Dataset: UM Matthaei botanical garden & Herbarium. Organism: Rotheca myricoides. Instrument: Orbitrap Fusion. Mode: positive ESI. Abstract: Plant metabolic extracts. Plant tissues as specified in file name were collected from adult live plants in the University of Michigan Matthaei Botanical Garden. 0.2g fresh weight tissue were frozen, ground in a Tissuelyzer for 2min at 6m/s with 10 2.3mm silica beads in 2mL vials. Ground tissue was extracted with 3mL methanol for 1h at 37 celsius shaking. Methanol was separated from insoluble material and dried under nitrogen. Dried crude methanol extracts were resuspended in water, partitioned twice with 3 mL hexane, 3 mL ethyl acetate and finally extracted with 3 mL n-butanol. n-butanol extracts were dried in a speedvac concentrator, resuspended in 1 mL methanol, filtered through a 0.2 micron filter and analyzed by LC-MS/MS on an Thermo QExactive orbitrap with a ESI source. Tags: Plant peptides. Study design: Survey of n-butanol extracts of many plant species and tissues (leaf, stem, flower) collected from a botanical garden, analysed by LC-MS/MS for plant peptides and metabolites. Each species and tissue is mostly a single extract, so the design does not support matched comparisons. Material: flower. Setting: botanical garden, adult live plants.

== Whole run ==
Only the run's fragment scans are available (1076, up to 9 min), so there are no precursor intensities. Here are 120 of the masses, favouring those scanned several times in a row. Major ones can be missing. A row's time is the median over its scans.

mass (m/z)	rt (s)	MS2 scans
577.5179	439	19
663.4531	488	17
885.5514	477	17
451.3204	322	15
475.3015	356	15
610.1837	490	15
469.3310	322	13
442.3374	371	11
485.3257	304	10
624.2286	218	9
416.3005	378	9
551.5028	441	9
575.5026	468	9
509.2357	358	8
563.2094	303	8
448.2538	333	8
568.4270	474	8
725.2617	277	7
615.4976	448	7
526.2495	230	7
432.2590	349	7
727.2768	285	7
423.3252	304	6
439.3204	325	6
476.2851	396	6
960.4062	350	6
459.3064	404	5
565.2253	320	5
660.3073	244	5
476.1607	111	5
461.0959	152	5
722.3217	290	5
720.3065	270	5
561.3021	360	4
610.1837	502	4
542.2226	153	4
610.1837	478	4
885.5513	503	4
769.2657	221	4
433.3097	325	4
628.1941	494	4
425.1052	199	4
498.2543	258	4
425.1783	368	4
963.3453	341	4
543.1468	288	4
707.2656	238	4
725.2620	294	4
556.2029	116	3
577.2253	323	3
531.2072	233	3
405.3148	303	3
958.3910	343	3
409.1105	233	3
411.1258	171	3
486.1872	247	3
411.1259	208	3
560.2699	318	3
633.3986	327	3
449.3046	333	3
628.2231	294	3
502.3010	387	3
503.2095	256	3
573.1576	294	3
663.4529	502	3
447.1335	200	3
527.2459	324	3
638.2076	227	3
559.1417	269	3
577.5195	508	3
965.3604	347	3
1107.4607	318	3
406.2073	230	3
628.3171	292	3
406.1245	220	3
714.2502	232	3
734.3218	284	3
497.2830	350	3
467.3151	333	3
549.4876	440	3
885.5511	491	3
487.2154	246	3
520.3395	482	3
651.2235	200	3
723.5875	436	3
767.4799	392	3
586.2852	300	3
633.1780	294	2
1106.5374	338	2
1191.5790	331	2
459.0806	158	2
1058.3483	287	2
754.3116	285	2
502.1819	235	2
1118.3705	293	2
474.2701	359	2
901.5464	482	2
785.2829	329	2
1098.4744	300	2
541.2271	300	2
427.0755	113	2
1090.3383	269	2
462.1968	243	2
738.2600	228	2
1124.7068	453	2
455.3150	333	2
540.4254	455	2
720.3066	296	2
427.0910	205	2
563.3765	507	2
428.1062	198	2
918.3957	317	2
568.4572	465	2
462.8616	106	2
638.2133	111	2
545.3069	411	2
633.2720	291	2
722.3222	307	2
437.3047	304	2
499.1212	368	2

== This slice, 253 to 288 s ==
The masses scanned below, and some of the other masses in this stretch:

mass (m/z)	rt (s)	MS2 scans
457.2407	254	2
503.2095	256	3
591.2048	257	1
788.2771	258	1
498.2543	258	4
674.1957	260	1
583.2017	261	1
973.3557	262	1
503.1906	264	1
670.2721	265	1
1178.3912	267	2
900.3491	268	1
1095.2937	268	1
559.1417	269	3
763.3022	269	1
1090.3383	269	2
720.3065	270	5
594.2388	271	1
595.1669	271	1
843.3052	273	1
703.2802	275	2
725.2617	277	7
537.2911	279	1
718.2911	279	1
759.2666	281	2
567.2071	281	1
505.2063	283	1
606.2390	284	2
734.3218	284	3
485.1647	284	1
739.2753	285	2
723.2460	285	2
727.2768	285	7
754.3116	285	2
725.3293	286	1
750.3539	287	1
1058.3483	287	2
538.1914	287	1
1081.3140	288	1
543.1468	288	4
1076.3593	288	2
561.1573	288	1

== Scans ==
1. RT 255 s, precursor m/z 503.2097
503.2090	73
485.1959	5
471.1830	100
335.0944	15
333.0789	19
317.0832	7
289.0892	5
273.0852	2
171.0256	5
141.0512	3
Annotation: Ion C21H36NaO12+, likely [M+Na]+ of C21H36O12; structure open. Estimated probability 0.98.
Peak formulas, by exact mass:
171.0256 C5H8NaO5+
289.0892 C10H18NaO8+
317.0832 C11H18NaO9+
333.0789 C11H18NaO10+
335.0944 C11H20NaO10+
471.1830 C20H32NaO11+ loss of CH4O
503.2090 C21H36NaO12+ precursor

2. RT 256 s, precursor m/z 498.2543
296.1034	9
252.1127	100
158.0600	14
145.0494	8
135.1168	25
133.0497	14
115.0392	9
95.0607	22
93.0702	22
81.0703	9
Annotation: Comes out with scan 1, and the two masses fit one molecule, C21H36O12, as [M+Na]+ there and [M+NH4]+ here. That would make the ion C21H40NO12+.

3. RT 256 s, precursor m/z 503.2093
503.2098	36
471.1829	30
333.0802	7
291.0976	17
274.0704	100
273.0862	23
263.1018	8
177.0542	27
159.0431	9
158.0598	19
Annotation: Composition C21H36NaO12+; not identified further. This scan alone may not settle the call.

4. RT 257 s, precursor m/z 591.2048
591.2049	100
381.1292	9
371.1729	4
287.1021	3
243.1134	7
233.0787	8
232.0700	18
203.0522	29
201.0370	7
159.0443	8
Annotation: Ion C27H36NaO13+, likely [M+Na]+ of C27H36O13; structure open. Estimated probability 0.91.
Chance of each structure for C27H36O13 [M+Na]+:
Guaiacylglycerol beta-sinapyl ether 7-O-glucoside, COc1cc(C(OC2OC(CO)C(O)C(O)C2O)C(CO)Oc2c(OC)cc(C=CCO)cc2OC)ccc1O: 0.46
COc1cc(C=CCO)ccc1OC(CO)C(OC1OC(CO)C(O)C(O)C1O)c1cc(OC)c(O)c(OC)c1: 0.13
Citrusin B, COc1cc(C(O)C(CO)Oc2c(OC)cc(C=CCO)cc2OC)ccc1OC1OC(CO)C(O)C(O)C1O: 0.06
other: 0.35
Peak formulas, by exact mass:
159.0443 C10H7O2+
201.0370 C6H10NaO6+
203.0522 C6H12NaO6+
232.0700 C11H13NaO4+•
233.0787 C11H14NaO4+
591.2049 C27H36NaO13+ precursor

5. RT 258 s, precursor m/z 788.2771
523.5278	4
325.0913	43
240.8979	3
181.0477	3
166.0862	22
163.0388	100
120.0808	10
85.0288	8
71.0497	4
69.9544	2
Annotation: Small ions: 120.0808 C8H10N+, 85.0288 C4H5O2+.

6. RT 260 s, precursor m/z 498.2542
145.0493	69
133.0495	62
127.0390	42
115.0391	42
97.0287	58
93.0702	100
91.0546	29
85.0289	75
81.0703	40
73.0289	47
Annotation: Elutes with scan 1, and the two masses fit one molecule, C21H36O12, as [M+Na]+ there and [M+NH4]+ here. That would make the ion C21H40NO12+.
Peak formulas, by exact mass:
73.0289 C3H5O2+
81.0703 C6H9+
85.0289 C4H5O2+
91.0546 C7H7+
93.0702 C7H9+
97.0287 C5H5O2+
115.0391 C5H7O3+
127.0390 C6H7O3+
133.0495 C5H9O4+
145.0493 C6H9O4+

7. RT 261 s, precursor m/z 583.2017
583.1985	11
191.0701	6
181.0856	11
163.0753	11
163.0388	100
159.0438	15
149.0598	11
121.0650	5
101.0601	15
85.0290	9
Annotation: Best ion formula, uncertain: C27H35O14+. Estimated probability 0.88.
Peak formulas, by exact mass:
85.0290 C4H5O2+
101.0601 C5H9O2+
121.0650 C8H9O+
149.0598 C9H9O2+
159.0438 C10H7O2+
163.0388 C9H7O3+
163.0753 C10H11O2+
181.0856 C10H13O3+
191.0701 C11H11O3+
583.1985 C27H35O14+ precursor

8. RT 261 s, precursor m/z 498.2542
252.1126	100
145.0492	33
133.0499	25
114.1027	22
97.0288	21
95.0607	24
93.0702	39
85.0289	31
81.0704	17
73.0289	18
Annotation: Appears at about the same time as scan 1, and together they fit one molecule, C21H36O12, as [M+Na]+ there and [M+NH4]+ here. That would make the ion C21H40NO12+.
Peak formulas, by exact mass:
73.0289 C3H5O2+
81.0704 C6H9+
85.0289 C4H5O2+
93.0702 C7H9+
97.0288 C5H5O2+
133.0499 C5H9O4+
145.0492 C6H9O4+

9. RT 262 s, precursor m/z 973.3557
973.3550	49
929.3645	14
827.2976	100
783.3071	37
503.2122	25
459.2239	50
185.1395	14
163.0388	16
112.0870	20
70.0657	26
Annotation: Best ion formula, uncertain: C48H58N2NaO18+. Another ion of the same compound would help confirm this. Estimated probability 0.58.
Peak formulas, by exact mass:
70.0657 C4H8N+
163.0388 C9H7O3+
827.2976 C42H48N2NaO14+
929.3645 C47H58N2NaO16+ loss of CO2
973.3550 C48H58N2NaO18+ precursor

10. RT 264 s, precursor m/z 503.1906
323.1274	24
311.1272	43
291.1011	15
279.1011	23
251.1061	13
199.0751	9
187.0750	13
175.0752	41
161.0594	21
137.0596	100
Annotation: Composition C26H31O10+; not identified further. Estimated probability 1.00.
Peak formulas, by exact mass:
137.0596 C8H9O2+
161.0594 C10H9O2+
175.0752 C11H11O2+
187.0750 C12H11O2+
199.0751 C13H11O2+
251.1061 C17H15O2+
279.1011 C18H15O3+
291.1011 C19H15O3+
311.1272 C19H19O4+
323.1274 C20H19O4+

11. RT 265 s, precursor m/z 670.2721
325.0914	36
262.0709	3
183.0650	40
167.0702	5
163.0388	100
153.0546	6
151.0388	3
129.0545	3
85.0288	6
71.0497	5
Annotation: Best ion formula, uncertain: C31H44NO15+. Estimated probability 0.64.
Peak formulas, by exact mass:
71.0497 C4H7O+
85.0288 C4H5O2+
153.0546 C8H9O3+
163.0388 C9H7O3+
167.0702 C9H11O3+
183.0650 C9H11O4+
325.0914 C15H17O8+

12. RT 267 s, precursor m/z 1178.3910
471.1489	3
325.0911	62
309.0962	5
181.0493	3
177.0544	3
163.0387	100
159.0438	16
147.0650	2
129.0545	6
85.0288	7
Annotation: Ion C54H68NO28+, likely [2M+NH4]+ of C27H32O14; structure open. Another ion of the same compound would help confirm this. Estimated probability 0.71.
Peak formulas, by exact mass:
85.0288 C4H5O2+
129.0545 C6H9O3+
159.0438 C10H7O2+
163.0387 C9H7O3+
309.0962 C15H17O7+
325.0911 C15H17O8+

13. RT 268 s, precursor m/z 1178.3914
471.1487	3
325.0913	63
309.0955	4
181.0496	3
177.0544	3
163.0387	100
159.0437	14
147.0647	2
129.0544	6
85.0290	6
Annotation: Ion C54H68NO28+, likely [2M+NH4]+ of C27H32O14; structure open. Another ion of the same compound would help confirm this. Estimated probability 0.71.
Peak formulas, by exact mass:
85.0290 C4H5O2+
129.0544 C6H9O3+
159.0437 C10H7O2+
163.0387 C9H7O3+
325.0913 C15H17O8+

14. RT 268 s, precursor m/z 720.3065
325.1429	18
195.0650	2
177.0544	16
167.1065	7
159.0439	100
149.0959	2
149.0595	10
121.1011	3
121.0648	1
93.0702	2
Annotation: Ion C32H50NO17+, likely [M+NH4]+ of C32H46O17; structure open. Estimated probability 0.99.
Peak formulas, by exact mass:
149.0595 C9H9O2+
159.0439 C10H7O2+
167.1065 C10H15O2+
177.0544 C10H9O3+
325.1429 C20H21O4+

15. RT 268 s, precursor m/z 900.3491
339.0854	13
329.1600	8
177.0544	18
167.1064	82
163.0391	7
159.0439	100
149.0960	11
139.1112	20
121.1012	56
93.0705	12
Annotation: Small ions: 149.0960 C10H13O+, 121.1012 C9H13+.

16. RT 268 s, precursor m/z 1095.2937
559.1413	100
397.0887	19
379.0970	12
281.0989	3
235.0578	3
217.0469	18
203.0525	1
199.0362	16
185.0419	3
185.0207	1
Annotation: Best ion formula, uncertain: C50H56NaO26+. Much of the strong signal is not assigned to this ion.

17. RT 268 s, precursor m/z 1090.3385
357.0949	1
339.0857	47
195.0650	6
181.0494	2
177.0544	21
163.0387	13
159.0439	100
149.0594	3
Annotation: Ion C50H60NO26+, likely [2M+NH4]+ of C25H28O13; structure open. Another ion of the same compound would help confirm this. Estimated probability 0.93.
Peak formulas, by exact mass:
159.0439 C10H7O2+
163.0387 C9H7O3+
177.0544 C10H9O3+
195.0650 C10H11O4+
339.0857 C19H15O6+

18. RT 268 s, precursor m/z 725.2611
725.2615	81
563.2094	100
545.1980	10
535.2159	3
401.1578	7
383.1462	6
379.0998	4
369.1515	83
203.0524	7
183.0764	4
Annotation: Ion C32H46NaO17+, likely [M+Na]+ of C32H46O17; structure open. Estimated probability 0.99.
Peak formulas, by exact mass:
203.0524 C6H12NaO6+
369.1515 C16H26NaO8+
379.0998 C16H20NaO9+
383.1462 C20H24NaO6+
401.1578 C20H26NaO7+
545.1980 C26H34NaO11+
563.2094 C26H36NaO12+
725.2615 C32H46NaO17+ precursor

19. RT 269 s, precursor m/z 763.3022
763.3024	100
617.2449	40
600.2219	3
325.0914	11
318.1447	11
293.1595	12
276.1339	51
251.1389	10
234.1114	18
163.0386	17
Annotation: Neutral losses: C6H10O4 to 617.2449.

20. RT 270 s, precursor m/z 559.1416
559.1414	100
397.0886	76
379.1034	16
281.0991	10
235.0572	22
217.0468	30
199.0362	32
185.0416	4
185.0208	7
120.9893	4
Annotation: Ion C25H28NaO13+, likely [M+Na]+ of C25H28O13; structure open. Estimated probability 0.99.
Peak formulas, by exact mass:
120.9893 C4H2NaO3+
185.0208 C9H6NaO3+
185.0416 C6H10NaO5+
199.0362 C10H8NaO3+
217.0468 C10H10NaO4+
235.0572 C10H12NaO5+
281.0991 C12H18NaO6+
379.1034 C18H19O9+
397.0886 C19H18NaO8+
559.1414 C25H28NaO13+ precursor

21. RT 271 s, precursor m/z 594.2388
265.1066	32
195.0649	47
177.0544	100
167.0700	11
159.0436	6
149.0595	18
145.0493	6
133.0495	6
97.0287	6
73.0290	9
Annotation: Best ion formula, uncertain: C25H40NO15+. Estimated probability 0.87.
Peak formulas, by exact mass:
73.0290 C3H5O2+
97.0287 C5H5O2+
133.0495 C5H9O4+
145.0493 C6H9O4+
149.0595 C9H9O2+
159.0436 C10H7O2+
167.0700 C9H11O3+
177.0544 C10H9O3+
195.0649 C10H11O4+
265.1066 C14H17O5+

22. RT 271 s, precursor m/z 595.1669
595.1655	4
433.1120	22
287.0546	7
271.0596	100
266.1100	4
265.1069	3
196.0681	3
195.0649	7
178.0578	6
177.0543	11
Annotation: Composition C27H31O15+; not identified further. Estimated probability 1.00.
Peak formulas, by exact mass:
177.0543 C10H9O3+
195.0649 C10H11O4+
271.0596 C15H11O5+
287.0546 C15H11O6+
433.1120 C21H21O10+
595.1655 C27H31O15+ precursor

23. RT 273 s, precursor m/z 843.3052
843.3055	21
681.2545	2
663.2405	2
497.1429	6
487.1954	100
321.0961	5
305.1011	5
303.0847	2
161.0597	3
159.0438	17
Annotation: Ion C41H48N4NaO14+, likely [M+Na]+ of C41H48N4O14; structure open. Another ion of the same compound would help confirm this. Estimated probability 0.76.
Peak formulas, by exact mass:
159.0438 C10H7O2+
843.3055 C41H48N4NaO14+ precursor

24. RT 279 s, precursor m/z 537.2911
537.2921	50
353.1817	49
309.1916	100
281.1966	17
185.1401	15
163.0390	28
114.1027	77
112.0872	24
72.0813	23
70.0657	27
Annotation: Small ions: 114.1027 C5H12N3+, 112.0872 C5H10N3+, 72.0813 C4H10N+, 70.0657 C4H8N+. Often a marker: 70.0657 (proline immonium); isomers are possible. Tentative formulas, best first: C26H41N4O8+ 0.16.

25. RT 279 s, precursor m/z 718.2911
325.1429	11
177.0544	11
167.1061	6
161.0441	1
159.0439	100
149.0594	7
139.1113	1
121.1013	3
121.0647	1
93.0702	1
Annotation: Ion C32H48NO17+, likely [M+NH4]+ of C32H44O17; structure open. Estimated probability 0.96. Class: Prenol lipids.
Peak formulas, by exact mass:
149.0594 C9H9O2+
159.0439 C10H7O2+
167.1061 C10H15O2+
177.0544 C10H9O3+
325.1429 C20H21O4+

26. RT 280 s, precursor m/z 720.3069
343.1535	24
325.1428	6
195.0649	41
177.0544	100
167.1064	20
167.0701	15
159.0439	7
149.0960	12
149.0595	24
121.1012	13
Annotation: Ion C32H50NO17+, likely [M+NH4]+ of C32H46O17; structure open. Estimated probability 0.99.
Peak formulas, by exact mass:
121.1012 C9H13+
149.0595 C9H9O2+
149.0960 C10H13O+
159.0439 C10H7O2+
167.0701 C9H11O3+
167.1064 C10H15O2+
177.0544 C10H9O3+
195.0649 C10H11O4+
325.1428 C20H21O4+
343.1535 C20H23O5+

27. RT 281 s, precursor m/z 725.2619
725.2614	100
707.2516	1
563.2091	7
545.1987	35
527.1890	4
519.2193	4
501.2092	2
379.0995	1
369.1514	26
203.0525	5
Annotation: Ion C32H46NaO17+, likely [M+Na]+ of C32H46O17; structure open. Estimated probability 0.99.
Peak formulas, by exact mass:
203.0525 C6H12NaO6+
369.1514 C16H26NaO8+
501.2092 C25H34NaO9+
519.2193 C25H36NaO10+
527.1890 C26H32NaO10+
545.1987 C26H34NaO11+
563.2091 C26H36NaO12+
707.2516 C32H44NaO16+ loss of H2O
725.2614 C32H46NaO17+ precursor

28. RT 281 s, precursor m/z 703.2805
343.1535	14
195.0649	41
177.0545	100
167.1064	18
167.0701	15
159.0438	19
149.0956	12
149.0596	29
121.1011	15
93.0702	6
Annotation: This mass peaks at the same time as that of scan 18, and the two masses fit one molecule, C32H46O17, as [M+Na]+ there and [M+H]+ here. The ion is then C32H47O17+.
Peak formulas, by exact mass:
93.0702 C7H9+
121.1011 C9H13+
149.0596 C9H9O2+
149.0956 C10H13O+
159.0438 C10H7O2+
167.0701 C9H11O3+
167.1064 C10H15O2+
177.0545 C10H9O3+
195.0649 C10H11O4+
343.1535 C20H23O5+

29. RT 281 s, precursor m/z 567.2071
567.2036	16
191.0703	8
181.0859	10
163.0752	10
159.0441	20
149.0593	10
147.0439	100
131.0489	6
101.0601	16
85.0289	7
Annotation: Best ion formula, uncertain: C27H35O13+. Estimated probability 0.86.
Peak formulas, by exact mass:
85.0289 C4H5O2+
101.0601 C5H9O2+
131.0489 C9H7O+
147.0439 C9H7O2+
149.0593 C9H9O2+
159.0441 C10H7O2+
163.0752 C10H11O2+
181.0859 C10H13O3+
191.0703 C11H11O3+
567.2036 C27H35O13+ precursor

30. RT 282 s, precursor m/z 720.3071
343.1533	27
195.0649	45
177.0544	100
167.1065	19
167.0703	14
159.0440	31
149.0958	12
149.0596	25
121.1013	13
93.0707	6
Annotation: Ion C32H50NO17+, likely [M+NH4]+ of C32H46O17; structure open. Estimated probability 0.99.
Peak formulas, by exact mass:
93.0707 C7H9+
121.1013 C9H13+
149.0596 C9H9O2+
149.0958 C10H13O+
159.0440 C10H7O2+
167.0703 C9H11O3+
167.1065 C10H15O2+
177.0544 C10H9O3+
195.0649 C10H11O4+
343.1533 C20H23O5+

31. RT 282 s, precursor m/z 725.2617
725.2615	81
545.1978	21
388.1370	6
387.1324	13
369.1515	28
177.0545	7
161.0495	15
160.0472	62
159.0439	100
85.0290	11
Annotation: Ion C32H46NaO17+, likely [M+Na]+ of C32H46O17; structure open. This scan alone may not settle the call. Estimated probability 0.91.
Peak formulas, by exact mass:
85.0290 C4H5O2+
159.0439 C10H7O2+
177.0545 C10H9O3+
369.1515 C16H26NaO8+
545.1978 C26H34NaO11+
725.2615 C32H46NaO17+ precursor

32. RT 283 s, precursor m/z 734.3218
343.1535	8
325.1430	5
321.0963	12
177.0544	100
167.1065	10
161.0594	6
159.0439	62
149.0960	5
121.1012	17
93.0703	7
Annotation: Small ions: 149.0960 C10H13O+, 121.1012 C9H13+, 93.0703 C7H9+.

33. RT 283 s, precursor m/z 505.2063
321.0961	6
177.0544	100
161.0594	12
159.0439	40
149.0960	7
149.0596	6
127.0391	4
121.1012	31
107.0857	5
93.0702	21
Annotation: Composition C26H33O10+; not identified further. Estimated probability 0.99. Class: Saccharolipids.
Peak formulas, by exact mass:
93.0702 C7H9+
107.0857 C8H11+
121.1012 C9H13+
149.0596 C9H9O2+
149.0960 C10H13O+
159.0439 C10H7O2+
161.0594 C10H9O2+
177.0544 C10H9O3+
321.0961 C16H17O7+

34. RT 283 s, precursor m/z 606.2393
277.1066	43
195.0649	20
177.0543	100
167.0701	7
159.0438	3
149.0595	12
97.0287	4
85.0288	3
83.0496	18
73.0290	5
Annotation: Ion C26H40NO15+, likely [M+NH4]+ of C26H36O15; structure open. Estimated probability 0.99.
Peak formulas, by exact mass:
73.0290 C3H5O2+
83.0496 C5H7O+
149.0595 C9H9O2+
167.0701 C9H11O3+
177.0543 C10H9O3+
195.0649 C10H11O4+
277.1066 C15H17O5+

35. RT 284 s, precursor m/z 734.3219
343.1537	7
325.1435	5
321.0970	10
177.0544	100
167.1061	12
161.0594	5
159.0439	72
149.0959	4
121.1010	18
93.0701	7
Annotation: Small ions: 121.1010 C9H13+, 93.0701 C7H9+.

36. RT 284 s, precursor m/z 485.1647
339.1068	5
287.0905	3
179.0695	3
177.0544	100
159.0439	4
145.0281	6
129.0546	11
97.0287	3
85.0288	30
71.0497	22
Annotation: Composition C22H29O12+; not identified further. Estimated probability 1.00.
Peak formulas, by exact mass:
71.0497 C4H7O+
85.0288 C4H5O2+
129.0546 C6H9O3+
145.0281 C9H5O2+
177.0544 C10H9O3+
339.1068 C16H19O8+

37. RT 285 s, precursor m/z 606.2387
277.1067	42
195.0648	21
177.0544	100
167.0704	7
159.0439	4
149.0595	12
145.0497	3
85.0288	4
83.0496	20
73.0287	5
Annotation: Ion C26H40NO15+, likely [M+NH4]+ of C26H36O15; structure open. Estimated probability 0.99.
Peak formulas, by exact mass:
73.0287 C3H5O2+
83.0496 C5H7O+
85.0288 C4H5O2+
149.0595 C9H9O2+
167.0704 C9H11O3+
177.0544 C10H9O3+
195.0648 C10H11O4+
277.1067 C15H17O5+

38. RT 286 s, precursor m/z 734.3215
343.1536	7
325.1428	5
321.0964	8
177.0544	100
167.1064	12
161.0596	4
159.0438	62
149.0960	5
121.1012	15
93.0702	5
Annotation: Tentative formulas, best first: C33H52NO17+ 0.71. If right, neutral C33H48O17, [M+NH4]+. If C33H52NO17+: peaks explained: 343.1536 C20H23O5+, 325.1428 C20H21O4+, 321.0964 C16H17O7+, 177.0544 C10H9O3+, 167.1064 C10H15O2+, 159.0438 C10H7O2+, 149.0960 C10H13O+, 121.1012 C9H13+, 93.0702 C7H9+.

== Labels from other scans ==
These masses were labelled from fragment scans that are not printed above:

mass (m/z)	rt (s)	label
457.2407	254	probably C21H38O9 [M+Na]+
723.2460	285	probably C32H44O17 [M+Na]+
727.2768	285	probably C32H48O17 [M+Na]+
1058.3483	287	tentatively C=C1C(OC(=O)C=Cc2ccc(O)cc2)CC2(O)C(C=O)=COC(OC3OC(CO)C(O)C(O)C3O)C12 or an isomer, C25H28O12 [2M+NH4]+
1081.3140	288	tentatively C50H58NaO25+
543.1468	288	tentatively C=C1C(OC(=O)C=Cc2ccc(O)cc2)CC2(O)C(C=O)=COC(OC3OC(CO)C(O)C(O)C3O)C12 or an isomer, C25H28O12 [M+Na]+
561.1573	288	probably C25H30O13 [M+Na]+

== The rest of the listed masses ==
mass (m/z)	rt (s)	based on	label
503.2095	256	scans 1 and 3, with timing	probably [M+Na]+ of the molecule that gives 498.2543 (C21H36O12)
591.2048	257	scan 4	probably C27H36O13 [M+Na]+
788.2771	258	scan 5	unknown
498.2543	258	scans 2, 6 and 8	probably C21H36O12 [M+NH4]+
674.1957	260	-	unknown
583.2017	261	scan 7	tentatively C27H35O14+
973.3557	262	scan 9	tentatively C48H58N2NaO18+
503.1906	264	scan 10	C26H31O10+
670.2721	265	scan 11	tentatively C31H44NO15+
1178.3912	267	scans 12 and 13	probably C27H32O14 [2M+NH4]+
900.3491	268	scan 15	unknown
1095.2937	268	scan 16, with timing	probably [2M+Na]+ of the molecule that gives 559.1417 (C25H28O13)
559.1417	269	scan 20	probably C25H28O13 [M+Na]+
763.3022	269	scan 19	unknown
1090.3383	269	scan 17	probably C25H28O13 [2M+NH4]+
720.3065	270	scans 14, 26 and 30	probably C32H46O17 [M+NH4]+
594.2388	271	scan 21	tentatively C25H40NO15+
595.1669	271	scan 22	C27H31O15+
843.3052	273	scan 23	probably C41H48N4O14 [M+Na]+
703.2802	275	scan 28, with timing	probably [M+H]+ of the molecule that gives 725.2617 (C32H46O17)
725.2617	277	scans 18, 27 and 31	probably C32H46O17 [M+Na]+
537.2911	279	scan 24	unknown
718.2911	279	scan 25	probably C32H44O17 [M+NH4]+
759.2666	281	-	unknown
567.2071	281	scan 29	tentatively C27H35O13+
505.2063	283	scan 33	C26H33O10+
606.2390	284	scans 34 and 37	probably C26H36O15 [M+NH4]+
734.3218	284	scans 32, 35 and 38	unknown
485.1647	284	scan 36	C22H29O12+
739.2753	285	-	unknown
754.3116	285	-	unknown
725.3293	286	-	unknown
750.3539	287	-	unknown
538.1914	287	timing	probably [M+NH4]+ of the molecule that gives 543.1468 (C25H28O12)
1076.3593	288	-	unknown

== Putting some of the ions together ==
- At 258 s, 2 masses probably come from one molecule, C21H36O12: 498.2543 [M+NH4]+ and 503.2095 [M+Na]+.
- At 269 s, 2 masses probably come from one molecule, C25H28O13: 559.1417 [M+Na]+ and 1095.2937 [2M+Na]+.
- At 277 s, 2 masses probably come from one molecule, C32H46O17: 725.2617 [M+Na]+ and 703.2802 [M+H]+.
- At 288 s, 2 masses probably come from one molecule, tentatively C=C1C(OC(=O)C=Cc2ccc(O)cc2)CC2(O)C(C=O)=COC(OC3OC(CO)C(O)C(O)C3O)C12 or an isomer (C25H28O12): 543.1468 [M+Na]+ and 538.1914 [M+NH4]+.